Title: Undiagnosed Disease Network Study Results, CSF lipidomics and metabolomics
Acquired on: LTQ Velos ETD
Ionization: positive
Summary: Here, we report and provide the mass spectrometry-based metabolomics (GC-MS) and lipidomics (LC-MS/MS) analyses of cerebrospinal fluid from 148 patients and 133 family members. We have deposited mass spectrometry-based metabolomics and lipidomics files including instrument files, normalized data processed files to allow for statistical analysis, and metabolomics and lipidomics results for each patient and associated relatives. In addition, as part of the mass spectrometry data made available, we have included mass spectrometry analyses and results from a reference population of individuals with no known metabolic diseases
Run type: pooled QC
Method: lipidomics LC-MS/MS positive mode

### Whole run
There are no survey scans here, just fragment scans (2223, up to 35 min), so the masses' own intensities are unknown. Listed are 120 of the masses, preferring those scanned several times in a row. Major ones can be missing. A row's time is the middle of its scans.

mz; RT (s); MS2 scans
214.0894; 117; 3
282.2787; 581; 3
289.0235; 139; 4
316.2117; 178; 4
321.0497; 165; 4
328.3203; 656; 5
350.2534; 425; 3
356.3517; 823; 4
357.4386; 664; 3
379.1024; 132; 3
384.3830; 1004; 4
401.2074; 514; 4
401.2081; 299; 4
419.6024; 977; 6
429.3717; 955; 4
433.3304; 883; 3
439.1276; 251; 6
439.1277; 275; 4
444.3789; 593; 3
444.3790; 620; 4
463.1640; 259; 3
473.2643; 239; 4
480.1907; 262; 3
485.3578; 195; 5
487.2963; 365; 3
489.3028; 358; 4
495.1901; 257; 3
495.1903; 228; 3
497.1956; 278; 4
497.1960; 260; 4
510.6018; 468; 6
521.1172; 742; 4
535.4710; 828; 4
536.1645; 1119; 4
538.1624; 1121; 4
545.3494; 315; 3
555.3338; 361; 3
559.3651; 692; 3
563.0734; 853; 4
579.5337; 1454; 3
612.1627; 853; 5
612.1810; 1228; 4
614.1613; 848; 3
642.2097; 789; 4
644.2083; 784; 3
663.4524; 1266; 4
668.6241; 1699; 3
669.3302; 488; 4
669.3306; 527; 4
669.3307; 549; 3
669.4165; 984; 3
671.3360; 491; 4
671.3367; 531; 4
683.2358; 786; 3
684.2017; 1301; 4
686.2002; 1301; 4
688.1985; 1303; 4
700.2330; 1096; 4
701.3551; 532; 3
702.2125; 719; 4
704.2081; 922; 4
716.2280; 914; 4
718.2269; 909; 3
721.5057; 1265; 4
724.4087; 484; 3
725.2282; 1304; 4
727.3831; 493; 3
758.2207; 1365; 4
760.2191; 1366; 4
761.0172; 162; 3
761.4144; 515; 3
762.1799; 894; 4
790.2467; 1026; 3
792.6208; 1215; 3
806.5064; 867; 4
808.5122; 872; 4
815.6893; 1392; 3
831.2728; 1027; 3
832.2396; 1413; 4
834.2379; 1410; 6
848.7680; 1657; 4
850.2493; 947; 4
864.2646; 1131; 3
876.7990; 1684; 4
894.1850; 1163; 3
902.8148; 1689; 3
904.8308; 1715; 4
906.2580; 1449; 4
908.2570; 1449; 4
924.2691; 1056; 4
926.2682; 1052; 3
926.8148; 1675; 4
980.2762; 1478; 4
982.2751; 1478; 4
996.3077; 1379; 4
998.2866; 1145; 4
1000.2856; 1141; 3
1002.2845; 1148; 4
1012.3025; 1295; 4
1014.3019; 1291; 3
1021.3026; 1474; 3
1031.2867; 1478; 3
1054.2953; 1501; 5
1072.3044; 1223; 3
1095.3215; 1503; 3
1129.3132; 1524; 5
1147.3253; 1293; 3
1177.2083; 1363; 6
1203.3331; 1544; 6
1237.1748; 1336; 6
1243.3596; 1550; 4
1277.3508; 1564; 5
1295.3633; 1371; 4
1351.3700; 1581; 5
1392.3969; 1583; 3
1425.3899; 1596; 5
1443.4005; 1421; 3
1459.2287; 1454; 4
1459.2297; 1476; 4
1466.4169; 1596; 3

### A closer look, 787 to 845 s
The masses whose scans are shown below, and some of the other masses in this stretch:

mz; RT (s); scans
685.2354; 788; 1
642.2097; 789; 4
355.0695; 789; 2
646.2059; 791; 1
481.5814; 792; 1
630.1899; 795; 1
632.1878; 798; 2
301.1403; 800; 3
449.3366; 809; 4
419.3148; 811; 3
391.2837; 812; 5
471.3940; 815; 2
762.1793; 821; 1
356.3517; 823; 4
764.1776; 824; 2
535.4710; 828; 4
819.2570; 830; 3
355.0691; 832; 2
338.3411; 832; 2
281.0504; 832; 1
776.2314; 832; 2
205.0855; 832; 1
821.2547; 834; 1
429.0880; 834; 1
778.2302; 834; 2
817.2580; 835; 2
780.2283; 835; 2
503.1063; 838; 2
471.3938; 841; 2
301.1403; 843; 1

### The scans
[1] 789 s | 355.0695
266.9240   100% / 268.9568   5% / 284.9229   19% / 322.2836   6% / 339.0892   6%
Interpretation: Reads as siloxane background ion. A better scan would help confirm this.

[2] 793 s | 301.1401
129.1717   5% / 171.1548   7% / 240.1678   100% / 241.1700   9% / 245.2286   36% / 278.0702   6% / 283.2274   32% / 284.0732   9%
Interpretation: Composition C16H22NaO4+; not identified further. This ion alone may not settle the call.

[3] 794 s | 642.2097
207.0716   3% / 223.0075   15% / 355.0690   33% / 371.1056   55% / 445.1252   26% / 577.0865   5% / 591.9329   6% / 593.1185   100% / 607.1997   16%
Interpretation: Reads as siloxane background ion. A better scan would help confirm this.

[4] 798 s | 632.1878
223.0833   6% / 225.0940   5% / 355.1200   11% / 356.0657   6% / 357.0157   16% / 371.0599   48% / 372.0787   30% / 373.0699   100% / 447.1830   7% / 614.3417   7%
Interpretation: Reads as siloxane background ion. A better scan would help confirm this.

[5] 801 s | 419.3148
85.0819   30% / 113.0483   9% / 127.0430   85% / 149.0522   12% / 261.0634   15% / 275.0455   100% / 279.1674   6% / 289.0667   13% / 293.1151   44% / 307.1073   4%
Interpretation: Composition C26H43O4+; not identified further. A better scan would help confirm this. Much of the strong signal is not assigned to this ion.

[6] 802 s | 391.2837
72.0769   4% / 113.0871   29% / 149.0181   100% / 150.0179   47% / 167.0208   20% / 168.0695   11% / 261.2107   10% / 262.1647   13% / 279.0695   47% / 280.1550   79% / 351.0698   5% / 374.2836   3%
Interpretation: Best ion formula, uncertain: C24H39O4+. A better scan would help confirm this. Much of the strong signal is not assigned to this ion.

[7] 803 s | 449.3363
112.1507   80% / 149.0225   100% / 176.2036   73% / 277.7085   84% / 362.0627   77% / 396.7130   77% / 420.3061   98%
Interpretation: Composition C26H45N2O4+; not identified further. A better scan would help confirm this.

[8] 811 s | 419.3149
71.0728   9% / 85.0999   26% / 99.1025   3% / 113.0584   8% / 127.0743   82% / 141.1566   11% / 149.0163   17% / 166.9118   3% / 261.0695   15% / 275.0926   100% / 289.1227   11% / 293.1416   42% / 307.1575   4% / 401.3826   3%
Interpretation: Best ion formula, uncertain: C26H43O4+. A better scan would help confirm this. Much of the strong signal is not assigned to this ion.

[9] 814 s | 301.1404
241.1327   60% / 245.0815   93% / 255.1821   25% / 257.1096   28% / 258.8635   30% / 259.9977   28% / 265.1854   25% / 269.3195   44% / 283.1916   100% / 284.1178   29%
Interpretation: Composition C16H22NaO4+; not identified further. This ion alone may not settle the call.

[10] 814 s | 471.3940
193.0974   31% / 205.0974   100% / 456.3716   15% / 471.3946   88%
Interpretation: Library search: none. Formula candidates: C30H51N2O2+, score 0.81. Top candidate: [M+H]+ of C30H50N2O2. Assuming C30H51N2O2+: peaks explained: 205.0974 C11H13N2O2+, 193.0974 C10H13N2O2+.

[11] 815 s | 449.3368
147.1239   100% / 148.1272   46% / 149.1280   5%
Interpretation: Best ion formula, uncertain: C26H45N2O4+. A better scan would help confirm this.

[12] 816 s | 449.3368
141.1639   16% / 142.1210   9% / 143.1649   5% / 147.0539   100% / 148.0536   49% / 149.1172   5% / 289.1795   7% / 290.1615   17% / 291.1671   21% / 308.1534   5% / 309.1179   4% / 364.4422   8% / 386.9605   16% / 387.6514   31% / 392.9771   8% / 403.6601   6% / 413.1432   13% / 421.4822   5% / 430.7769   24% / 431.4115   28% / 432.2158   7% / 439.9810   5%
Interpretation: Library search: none. No confident formula. Small ions: 149.1172 C7H17O3+, 141.1639 C10H21+.

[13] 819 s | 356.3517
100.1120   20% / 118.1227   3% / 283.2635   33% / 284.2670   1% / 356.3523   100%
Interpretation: [M+H]+ of C22H45NO2; probably 2-(diethylamino)ethyl hexadecanoate, CCCCCCCCCCCCCCCC(=O)OCCN(CC)CC or a near isomer.
Peak assignments: 100.1120: C6H14N+ | 118.1227: C6H16NO+ | 283.2635: C18H35O2+ (loss of C4H11N) | 356.3523: C22H46NO2+ precursor

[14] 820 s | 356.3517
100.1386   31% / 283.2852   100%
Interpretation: Composition C22H46NO2+; not identified further.

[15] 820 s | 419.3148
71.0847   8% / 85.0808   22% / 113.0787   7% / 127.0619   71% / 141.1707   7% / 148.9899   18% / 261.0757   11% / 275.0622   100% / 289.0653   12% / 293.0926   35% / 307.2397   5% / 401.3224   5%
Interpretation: Best ion formula, uncertain: C26H43O4+. A better scan would help confirm this. Much of the strong signal is not assigned to this ion.

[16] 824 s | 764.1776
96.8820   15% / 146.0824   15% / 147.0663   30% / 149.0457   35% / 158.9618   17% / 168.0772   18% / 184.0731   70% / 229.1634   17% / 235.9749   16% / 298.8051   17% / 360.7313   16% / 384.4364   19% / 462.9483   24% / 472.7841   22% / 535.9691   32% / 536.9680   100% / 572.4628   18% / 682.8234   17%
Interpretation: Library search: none. No confident formula. Small ions: 149.0457 C6H5N4O+, 147.0663 C7H7N4+.

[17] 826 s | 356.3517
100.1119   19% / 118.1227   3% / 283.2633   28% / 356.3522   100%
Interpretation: [M+H]+ of C22H45NO2; probably 2-(diethylamino)ethyl hexadecanoate, CCCCCCCCCCCCCCCC(=O)OCCN(CC)CC or a near isomer.
Peak assignments: 100.1119: C6H14N+ | 118.1227: C6H16NO+ | 283.2633: C18H35O2+ (loss of C4H11N) | 356.3522: C22H46NO2+ precursor

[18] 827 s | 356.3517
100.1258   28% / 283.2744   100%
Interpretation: Composition C22H46NO2+; not identified further.

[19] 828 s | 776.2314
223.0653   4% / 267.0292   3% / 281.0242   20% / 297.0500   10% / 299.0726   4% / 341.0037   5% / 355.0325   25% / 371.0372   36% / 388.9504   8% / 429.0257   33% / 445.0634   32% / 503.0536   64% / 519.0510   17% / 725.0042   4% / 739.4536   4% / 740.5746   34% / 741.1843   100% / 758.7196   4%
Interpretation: Reads as siloxane background ion. A better scan would help confirm this.

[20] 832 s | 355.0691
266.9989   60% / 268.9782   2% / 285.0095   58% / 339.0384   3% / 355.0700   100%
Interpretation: Reads as siloxane background ion.

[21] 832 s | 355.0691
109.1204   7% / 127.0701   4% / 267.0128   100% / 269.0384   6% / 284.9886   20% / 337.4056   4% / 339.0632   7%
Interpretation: Reads as siloxane background ion. A better scan would help confirm this.

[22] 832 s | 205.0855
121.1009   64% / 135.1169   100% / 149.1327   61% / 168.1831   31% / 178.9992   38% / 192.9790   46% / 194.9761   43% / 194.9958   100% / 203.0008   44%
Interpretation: Composition C12H13O3+; not identified further. A better scan would help confirm this.

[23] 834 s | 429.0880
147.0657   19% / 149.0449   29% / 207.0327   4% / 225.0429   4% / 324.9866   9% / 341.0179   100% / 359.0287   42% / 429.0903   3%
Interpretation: Reads as siloxane background ion.

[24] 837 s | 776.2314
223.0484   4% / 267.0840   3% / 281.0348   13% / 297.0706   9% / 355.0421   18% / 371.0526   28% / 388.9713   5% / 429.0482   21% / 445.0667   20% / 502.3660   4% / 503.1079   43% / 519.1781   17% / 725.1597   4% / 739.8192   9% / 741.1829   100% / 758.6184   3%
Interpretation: Reads as siloxane background ion. A better scan would help confirm this.

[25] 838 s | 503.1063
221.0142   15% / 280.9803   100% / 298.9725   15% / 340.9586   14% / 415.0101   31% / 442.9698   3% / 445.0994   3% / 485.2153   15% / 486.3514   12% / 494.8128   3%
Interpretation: Reads as siloxane background ion. A better scan would help confirm this.

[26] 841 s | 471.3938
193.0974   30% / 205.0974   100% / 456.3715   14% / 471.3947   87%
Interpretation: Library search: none. Formula candidates: C30H51N2O2+, score 0.85. Top candidate: [M+H]+ of C30H50N2O2. Assuming C30H51N2O2+: assigned product ions: 205.0974 C11H13N2O2+, 193.0974 C10H13N2O2+.

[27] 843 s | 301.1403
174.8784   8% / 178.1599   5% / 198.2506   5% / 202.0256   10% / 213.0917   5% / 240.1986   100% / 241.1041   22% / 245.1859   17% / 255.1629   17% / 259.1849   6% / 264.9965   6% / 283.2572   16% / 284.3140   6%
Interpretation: Composition C16H22NaO4+; not identified further. This ion alone may not settle the call.

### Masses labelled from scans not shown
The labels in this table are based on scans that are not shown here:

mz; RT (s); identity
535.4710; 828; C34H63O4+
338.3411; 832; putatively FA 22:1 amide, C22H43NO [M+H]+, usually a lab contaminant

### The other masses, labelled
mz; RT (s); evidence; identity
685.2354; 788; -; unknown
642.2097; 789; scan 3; probably a siloxane background ion
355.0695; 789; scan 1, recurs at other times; probably a siloxane background ion (perhaps background, or a peak's tail)
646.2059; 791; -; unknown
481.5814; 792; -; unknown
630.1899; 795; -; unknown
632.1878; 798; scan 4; probably a siloxane background ion
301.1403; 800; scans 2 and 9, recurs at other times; probably C16H22NaO4+ (perhaps background, or a peak's tail)
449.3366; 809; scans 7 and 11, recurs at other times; probably C26H45N2O4+ (perhaps background, or a peak's tail)
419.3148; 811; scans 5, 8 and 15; probably C26H43O4+ (the spectrum may be mixed)
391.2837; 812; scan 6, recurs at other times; tentatively C24H39O4+ (the spectrum may be mixed) (perhaps background, or a peak's tail)
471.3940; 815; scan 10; unknown
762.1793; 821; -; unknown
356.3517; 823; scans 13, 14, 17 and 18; likely 2-(diethylamino)ethyl hexadecanoate or an isomer, C22H45NO2 [M+H]+, usually a lab contaminant
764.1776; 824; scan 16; unknown
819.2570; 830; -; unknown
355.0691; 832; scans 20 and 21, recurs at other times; probably a siloxane background ion (perhaps background, or a peak's tail)
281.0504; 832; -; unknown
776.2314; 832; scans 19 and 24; probably a siloxane background ion
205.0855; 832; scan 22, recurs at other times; probably C12H13O3+ (perhaps background, or a peak's tail)
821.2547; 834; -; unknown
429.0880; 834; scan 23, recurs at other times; probably a siloxane background ion (perhaps background, or a peak's tail)
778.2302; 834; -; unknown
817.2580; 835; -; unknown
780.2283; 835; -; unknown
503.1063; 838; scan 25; probably a siloxane background ion
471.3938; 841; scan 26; unknown
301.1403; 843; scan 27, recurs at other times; probably C16H22NaO4+ (perhaps background, or a peak's tail)